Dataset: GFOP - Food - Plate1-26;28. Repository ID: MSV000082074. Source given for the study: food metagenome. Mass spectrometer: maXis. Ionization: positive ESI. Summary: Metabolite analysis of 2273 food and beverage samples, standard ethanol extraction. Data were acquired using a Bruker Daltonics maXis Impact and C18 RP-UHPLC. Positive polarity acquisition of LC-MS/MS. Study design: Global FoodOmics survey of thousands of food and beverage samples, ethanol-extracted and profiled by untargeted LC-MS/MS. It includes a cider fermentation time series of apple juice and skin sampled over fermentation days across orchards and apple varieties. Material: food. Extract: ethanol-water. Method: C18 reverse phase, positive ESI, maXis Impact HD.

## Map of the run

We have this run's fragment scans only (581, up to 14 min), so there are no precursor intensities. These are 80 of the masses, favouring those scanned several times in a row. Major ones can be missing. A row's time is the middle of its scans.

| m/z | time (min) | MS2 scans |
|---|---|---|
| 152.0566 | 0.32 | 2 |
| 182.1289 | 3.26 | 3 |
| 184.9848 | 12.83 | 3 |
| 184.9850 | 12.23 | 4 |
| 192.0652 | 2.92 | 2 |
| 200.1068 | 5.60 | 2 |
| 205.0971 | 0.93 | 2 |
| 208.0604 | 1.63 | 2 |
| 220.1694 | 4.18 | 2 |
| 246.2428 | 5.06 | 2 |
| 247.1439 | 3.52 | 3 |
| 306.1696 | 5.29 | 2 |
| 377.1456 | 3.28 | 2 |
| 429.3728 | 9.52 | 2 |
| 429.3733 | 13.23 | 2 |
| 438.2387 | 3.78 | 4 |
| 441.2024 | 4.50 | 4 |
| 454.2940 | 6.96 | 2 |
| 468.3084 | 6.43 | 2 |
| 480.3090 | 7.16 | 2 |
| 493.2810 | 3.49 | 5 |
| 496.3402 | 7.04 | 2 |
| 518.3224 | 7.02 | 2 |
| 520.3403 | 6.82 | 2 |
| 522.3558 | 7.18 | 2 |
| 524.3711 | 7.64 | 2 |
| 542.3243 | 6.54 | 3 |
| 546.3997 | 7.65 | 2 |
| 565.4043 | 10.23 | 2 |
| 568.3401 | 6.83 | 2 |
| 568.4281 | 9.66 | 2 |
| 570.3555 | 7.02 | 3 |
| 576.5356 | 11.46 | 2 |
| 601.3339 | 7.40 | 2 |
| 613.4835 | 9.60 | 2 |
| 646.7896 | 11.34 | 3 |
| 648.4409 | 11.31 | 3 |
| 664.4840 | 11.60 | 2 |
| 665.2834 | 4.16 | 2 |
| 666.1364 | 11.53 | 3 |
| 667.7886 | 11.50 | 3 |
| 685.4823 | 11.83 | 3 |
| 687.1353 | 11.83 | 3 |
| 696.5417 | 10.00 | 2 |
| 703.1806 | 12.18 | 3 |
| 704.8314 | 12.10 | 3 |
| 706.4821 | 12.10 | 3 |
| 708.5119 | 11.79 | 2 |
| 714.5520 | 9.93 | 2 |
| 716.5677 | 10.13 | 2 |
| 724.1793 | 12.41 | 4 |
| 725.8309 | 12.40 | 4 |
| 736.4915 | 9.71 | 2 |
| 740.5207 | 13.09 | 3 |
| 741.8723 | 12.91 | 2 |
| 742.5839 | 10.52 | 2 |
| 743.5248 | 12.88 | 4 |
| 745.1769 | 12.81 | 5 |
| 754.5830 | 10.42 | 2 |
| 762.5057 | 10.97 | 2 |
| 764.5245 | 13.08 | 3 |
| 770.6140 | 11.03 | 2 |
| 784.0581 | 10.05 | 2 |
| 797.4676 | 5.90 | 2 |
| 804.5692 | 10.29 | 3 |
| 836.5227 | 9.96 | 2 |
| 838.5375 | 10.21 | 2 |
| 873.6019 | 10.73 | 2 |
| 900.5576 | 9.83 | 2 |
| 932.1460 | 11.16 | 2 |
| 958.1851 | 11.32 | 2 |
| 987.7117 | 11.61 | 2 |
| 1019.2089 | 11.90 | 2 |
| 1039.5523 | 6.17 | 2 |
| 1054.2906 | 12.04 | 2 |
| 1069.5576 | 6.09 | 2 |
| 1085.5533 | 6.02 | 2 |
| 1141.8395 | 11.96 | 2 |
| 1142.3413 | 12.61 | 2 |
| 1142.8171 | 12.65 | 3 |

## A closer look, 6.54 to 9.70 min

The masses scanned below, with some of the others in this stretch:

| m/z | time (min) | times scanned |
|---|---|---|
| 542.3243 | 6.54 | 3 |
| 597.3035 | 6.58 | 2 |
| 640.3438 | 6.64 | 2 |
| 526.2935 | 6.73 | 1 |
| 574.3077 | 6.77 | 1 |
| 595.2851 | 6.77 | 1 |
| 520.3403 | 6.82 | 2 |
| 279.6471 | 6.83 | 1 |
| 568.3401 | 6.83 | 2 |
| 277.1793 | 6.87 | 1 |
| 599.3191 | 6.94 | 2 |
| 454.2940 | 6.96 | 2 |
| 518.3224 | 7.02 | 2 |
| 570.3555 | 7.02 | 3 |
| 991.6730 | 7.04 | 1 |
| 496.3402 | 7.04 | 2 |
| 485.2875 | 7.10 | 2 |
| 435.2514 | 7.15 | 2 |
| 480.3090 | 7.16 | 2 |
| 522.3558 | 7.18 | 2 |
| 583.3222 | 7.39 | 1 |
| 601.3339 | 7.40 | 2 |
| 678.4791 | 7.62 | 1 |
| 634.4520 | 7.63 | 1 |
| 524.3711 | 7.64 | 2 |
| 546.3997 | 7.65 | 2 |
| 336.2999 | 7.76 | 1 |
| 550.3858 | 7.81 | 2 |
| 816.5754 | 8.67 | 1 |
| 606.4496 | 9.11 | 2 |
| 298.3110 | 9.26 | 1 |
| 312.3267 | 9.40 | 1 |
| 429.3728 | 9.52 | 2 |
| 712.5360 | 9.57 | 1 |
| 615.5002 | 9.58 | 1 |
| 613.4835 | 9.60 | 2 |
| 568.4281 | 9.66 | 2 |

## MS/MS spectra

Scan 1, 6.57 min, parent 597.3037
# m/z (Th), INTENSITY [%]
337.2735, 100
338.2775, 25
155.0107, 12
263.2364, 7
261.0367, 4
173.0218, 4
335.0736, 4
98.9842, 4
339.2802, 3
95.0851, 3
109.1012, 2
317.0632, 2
A weak lead: LPI 18:2, C27H49O12P, [M+H]+.
Peaks:
  155.0107 = C3H8O5P+
  173.0218 = C3H10O6P+
  261.0367 = C6H14O9P+
  263.2364 = C18H31O+
  335.0736 = C9H20O11P+
  337.2735 = C21H37O3+

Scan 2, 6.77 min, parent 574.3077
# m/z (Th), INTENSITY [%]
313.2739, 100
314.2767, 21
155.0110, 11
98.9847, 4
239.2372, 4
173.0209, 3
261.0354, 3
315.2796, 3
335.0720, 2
Probably LPI 16:0, C25H49O12P, as [M+H]+. The selected precursor is its M+1 isotope peak.

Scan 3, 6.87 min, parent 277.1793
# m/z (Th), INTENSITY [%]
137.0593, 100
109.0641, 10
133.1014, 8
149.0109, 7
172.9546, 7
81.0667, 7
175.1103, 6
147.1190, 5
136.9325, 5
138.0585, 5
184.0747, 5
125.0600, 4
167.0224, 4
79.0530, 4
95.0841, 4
Ion formula probably C17H25O3+. Class: Phenols. A better scan would help confirm this.
Peaks:
  109.0641 = C7H9O+
  125.0600 = C7H9O2+
  133.1014 = C10H13+
  137.0593 = C8H9O2+
Possible structures (probability):
  6-Gingerol, CCCCCC(O)CC(=O)CCc1ccc(O)c(OC)c1 as [M+H-H2O]+ 0.26
  shogaol, CCCCCC=CC(=O)CCc1ccc(O)c(OC)c1 as [M+H]+ 0.20
  none of these 0.54

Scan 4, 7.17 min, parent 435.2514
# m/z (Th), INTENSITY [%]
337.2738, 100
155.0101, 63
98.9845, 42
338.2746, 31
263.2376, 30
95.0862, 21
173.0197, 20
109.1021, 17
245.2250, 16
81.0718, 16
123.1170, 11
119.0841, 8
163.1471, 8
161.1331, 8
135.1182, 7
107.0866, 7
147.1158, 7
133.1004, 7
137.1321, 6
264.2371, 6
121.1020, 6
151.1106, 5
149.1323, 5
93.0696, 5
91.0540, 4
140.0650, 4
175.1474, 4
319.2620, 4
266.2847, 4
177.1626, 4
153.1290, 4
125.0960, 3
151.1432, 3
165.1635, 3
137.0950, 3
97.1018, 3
A weak lead: LPA 18:2, C21H39O7P, [M+H]+.
Peaks:
  91.0540 = C7H7+
  93.0696 = C7H9+
  95.0862 = C7H11+
  98.9845 = H4O4P+
  109.1021 = C8H13+
  121.1020 = C9H13+
  123.1170 = C9H15+
  133.1004 = C10H13+
  137.1321 = C10H17+
  147.1158 = C11H15+
  149.1323 = C11H17+
  155.0101 = C3H8O5P+
  161.1331 = C12H17+
  163.1471 = C12H19+
  175.1474 = C13H19+
  263.2376 = C18H31O+
  337.2738 = C21H37O3+

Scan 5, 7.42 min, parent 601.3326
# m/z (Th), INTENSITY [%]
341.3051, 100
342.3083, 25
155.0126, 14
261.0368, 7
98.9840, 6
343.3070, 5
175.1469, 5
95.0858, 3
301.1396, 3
Probably LPI 18:0, C27H53O12P, as [M+H]+.
Peaks:
  98.9840 = H4O4P+
  261.0368 = C6H14O9P+
  341.3051 = C21H41O3+

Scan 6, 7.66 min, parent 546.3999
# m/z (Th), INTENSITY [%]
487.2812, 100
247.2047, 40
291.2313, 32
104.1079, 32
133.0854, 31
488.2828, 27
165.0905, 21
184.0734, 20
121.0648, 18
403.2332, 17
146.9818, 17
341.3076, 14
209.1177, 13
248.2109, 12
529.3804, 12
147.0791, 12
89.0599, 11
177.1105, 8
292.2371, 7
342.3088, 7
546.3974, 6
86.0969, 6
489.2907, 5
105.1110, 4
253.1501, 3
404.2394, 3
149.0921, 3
Ion formula C29H56NO8+; adduct and structure open.
Peaks:
  121.0648 = C8H9O+
  165.0905 = C10H13O2+
  209.1177 = C12H17O3+
  247.2047 = C17H27O+
  291.2313 = C19H31O2+
  403.2332 = C20H35O8+
  546.3974 = C29H56NO8+ precursor

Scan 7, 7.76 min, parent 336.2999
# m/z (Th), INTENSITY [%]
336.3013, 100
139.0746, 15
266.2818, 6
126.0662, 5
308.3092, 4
Ion formula probably C20H38N3O+. A better scan would help confirm this.
Peaks:
  126.0662 = C5H8N3O+
  139.0746 = C6H9N3O+•
  336.3013 = C20H38N3O+ precursor

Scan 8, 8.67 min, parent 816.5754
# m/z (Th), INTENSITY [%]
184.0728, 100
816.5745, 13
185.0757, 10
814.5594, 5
Probably PC 36:3;O2, C44H82NO10P, as [M+H]+.
Peaks:
  184.0728 = C5H15NO4P+
  816.5745 = C44H83NO10P+ precursor

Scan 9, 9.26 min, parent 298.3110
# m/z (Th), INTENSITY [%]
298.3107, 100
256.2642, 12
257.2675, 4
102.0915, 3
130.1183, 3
Tentatively Hexadecanoic acid propylamide, CCCCCCCCCCCCCCCC(=O)NCCC or a related isomer (C19H39NO, [M+H]+). Class: Fatty Acyls.
Peaks:
  102.0915 = C5H12NO+
  256.2642 = C16H34NO+
  298.3107 = C19H40NO+ precursor

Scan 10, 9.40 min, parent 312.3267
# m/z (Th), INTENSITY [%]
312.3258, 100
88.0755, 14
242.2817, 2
Likely formula C20H41NO ([M+H]+, ion C20H42NO+).
Peaks:
  88.0755 = C4H10NO+
  312.3258 = C20H42NO+ precursor
Possible structures for C20H41NO [M+H]+ (probability):
  N-hexadecylbutanamide, CCCCCCCCCCCCCCCCNC(=O)CCC 0.21
  N-hexadecyl-2-methylpropanamide, CCCCCCCCCCCCCCCCNC(=O)C(C)C 0.03
  none of these 0.76

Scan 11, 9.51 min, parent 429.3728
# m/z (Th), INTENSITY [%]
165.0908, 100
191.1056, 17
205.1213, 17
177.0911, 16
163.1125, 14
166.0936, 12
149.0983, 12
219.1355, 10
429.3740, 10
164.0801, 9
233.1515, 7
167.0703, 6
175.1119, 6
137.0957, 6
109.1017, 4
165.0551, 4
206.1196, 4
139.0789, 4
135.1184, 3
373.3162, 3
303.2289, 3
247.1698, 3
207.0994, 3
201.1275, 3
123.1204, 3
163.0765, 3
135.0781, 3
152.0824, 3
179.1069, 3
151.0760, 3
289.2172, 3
Ion formula C29H49O2+; adduct and structure open. Class: Prenol lipids. A better scan would help confirm this.
Peaks:
  109.1017 = C8H13+
  137.0957 = C9H13O+
  163.1125 = C11H15O+
  165.0908 = C10H13O2+
  175.1119 = C12H15O+
  177.0911 = C11H13O2+
  191.1056 = C12H15O2+
  205.1213 = C13H17O2+
  429.3740 = C29H49O2+ precursor

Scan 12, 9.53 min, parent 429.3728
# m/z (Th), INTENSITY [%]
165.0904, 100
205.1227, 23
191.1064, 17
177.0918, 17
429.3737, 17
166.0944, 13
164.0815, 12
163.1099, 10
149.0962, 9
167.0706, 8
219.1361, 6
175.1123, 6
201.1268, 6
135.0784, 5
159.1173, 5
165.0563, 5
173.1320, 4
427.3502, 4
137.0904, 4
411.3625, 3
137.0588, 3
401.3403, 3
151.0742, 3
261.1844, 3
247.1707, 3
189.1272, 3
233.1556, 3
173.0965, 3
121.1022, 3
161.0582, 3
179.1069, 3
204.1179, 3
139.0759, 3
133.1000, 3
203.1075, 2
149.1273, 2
Ion formula probably C29H49O2+.
Peaks:
  149.0962 = C10H13O+
  159.1173 = C12H15+
  165.0904 = C10H13O2+
  173.1320 = C13H17+
  175.1123 = C12H15O+
  177.0918 = C11H13O2+
  191.1064 = C12H15O2+
  201.1268 = C14H17O+
  205.1227 = C13H17O2+
  429.3737 = C29H49O2+ precursor

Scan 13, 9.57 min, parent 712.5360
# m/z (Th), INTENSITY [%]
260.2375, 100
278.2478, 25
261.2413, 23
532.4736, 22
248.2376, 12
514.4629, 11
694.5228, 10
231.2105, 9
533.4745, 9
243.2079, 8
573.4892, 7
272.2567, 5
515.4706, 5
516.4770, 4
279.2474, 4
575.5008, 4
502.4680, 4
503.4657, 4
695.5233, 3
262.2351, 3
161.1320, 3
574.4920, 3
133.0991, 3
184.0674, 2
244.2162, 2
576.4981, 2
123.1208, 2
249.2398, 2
A weak lead: HexCer 34:3;O3, C40H73NO9, [M+H]+.
Peaks:
  231.2105 = C17H27+
  248.2376 = C17H30N+
  260.2375 = C18H30N+
  278.2478 = C18H32NO+
  514.4629 = C34H60NO2+
  516.4770 = C34H62NO2+
  532.4736 = C34H62NO3+
  573.4892 = C37H65O4+
  694.5228 = C40H72NO8+

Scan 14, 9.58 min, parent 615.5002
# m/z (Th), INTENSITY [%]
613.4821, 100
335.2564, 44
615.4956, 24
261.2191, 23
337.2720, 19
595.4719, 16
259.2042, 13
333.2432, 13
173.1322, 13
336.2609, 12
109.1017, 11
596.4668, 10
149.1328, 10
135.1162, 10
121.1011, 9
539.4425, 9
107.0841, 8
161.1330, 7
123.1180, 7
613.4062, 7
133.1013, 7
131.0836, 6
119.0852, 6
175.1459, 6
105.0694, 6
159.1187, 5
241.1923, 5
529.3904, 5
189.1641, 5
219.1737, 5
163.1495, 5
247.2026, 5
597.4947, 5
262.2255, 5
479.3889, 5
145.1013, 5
Ion formula C39H67O5+; adduct and structure open.

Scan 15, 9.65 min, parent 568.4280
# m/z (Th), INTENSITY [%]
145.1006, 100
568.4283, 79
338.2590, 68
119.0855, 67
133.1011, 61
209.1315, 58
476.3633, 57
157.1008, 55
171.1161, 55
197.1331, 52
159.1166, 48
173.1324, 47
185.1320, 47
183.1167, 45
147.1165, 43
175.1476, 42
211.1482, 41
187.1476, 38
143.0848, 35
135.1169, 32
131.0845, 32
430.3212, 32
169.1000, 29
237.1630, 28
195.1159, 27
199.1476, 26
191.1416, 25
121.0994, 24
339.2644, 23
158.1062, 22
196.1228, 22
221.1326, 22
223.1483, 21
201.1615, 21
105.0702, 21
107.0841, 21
Fragments with one fitting formula: 173.1324 C13H17+, 171.1161 C13H15+, 159.1166 C12H15+, 157.1008 C12H13+, 147.1165 C11H15+, 145.1006 C11H13+, 143.0848 C11H11+, 135.1169 C10H15+, 133.1011 C10H13+, 119.0855 C9H11+, 105.0702 C8H9+. Candidate ion formulas, none certain: C36H59NO2P+, score 0.13. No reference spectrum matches.

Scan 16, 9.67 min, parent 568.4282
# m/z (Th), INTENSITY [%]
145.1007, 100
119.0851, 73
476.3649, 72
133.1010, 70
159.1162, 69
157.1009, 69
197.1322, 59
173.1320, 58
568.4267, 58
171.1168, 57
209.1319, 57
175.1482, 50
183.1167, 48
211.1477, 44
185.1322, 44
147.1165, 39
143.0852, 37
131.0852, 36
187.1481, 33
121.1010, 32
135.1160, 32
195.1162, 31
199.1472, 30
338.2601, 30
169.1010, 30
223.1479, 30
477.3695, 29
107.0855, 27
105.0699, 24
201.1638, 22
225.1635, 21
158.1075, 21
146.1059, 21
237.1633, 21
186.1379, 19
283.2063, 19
Fragments with one fitting formula: 173.1320 C13H17+, 171.1168 C13H15+, 169.1010 C13H13+, 159.1162 C12H15+, 157.1009 C12H13+, 147.1165 C11H15+, 145.1007 C11H13+, 143.0852 C11H11+, 133.1010 C10H13+, 131.0852 C10H11+, 121.1010 C9H13+, 119.0851 C9H11+, 107.0855 C8H11+, 105.0699 C8H9+. Candidate ion formulas, none certain: C36H59NO2P+, score 0.13. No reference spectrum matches.

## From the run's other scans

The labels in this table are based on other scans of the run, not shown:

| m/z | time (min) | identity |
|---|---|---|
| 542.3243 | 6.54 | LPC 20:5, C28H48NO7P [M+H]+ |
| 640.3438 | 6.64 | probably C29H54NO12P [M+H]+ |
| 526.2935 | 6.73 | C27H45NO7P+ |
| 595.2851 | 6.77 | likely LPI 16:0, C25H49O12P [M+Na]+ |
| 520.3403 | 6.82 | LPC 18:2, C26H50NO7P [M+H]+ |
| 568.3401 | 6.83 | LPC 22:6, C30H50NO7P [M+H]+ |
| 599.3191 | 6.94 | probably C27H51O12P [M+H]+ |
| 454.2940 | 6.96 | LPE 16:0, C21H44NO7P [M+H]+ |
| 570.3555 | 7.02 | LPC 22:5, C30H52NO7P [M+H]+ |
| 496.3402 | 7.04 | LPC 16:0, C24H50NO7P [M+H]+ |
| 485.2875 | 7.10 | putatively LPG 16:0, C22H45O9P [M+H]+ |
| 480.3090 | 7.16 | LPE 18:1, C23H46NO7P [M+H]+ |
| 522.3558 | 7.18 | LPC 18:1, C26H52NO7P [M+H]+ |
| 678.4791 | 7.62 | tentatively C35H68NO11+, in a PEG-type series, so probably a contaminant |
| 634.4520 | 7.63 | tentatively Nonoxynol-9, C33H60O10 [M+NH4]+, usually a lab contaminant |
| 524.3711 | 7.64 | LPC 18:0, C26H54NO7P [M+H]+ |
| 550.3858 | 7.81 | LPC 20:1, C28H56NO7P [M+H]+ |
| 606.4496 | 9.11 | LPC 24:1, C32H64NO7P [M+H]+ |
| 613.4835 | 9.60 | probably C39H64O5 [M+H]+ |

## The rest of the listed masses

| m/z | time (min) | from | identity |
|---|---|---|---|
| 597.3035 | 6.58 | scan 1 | tentatively LPI 18:2, C27H49O12P [M+H]+ |
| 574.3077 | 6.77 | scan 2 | perhaps an isotope peak of C25H50O12P+ |
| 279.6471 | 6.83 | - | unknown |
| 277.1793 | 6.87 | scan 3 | tentatively C17H25O3+ |
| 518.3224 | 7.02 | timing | probably [M+Na]+ of the molecule that gives 496.3402 (LPC 16:0) |
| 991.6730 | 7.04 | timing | probably [2M+H]+ of the molecule that gives 496.3402 (LPC 16:0) |
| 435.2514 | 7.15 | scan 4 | tentatively LPA 18:2, C21H39O7P [M+H]+ |
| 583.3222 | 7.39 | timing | probably [M+H-H2O]+ of the molecule that gives 601.3339 (likely LPI 18:0) |
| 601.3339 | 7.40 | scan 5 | likely LPI 18:0, C27H53O12P [M+H]+ |
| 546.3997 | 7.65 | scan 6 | C29H56NO8+, in a PEG-type series, so probably a contaminant |
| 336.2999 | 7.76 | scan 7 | tentatively C20H38N3O+ |
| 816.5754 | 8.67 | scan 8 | likely PC 36:3;O2, C44H82NO10P [M+H]+ |
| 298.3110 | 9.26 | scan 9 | tentatively Hexadecanoic acid propylamide or an isomer, C19H39NO [M+H]+ |
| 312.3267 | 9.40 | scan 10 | probably C20H41NO [M+H]+ |
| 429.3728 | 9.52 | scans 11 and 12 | probably C29H49O2+ |
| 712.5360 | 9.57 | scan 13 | tentatively HexCer 34:3;O3, C40H73NO9 [M+H]+ |
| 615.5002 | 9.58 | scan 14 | probably C39H67O5+ |
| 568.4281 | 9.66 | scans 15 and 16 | unknown |

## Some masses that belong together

- At 7.04 min, 3 masses probably come from one molecule, LPC 16:0 (C24H50NO7P): 496.3402 [M+H]+, 518.3224 [M+Na]+ and 991.6730 [2M+H]+.
- At 7.40 min, 2 masses probably come from one molecule, likely LPI 18:0 (C27H53O12P): 601.3339 [M+H]+ and 583.3222 [M+H-H2O]+.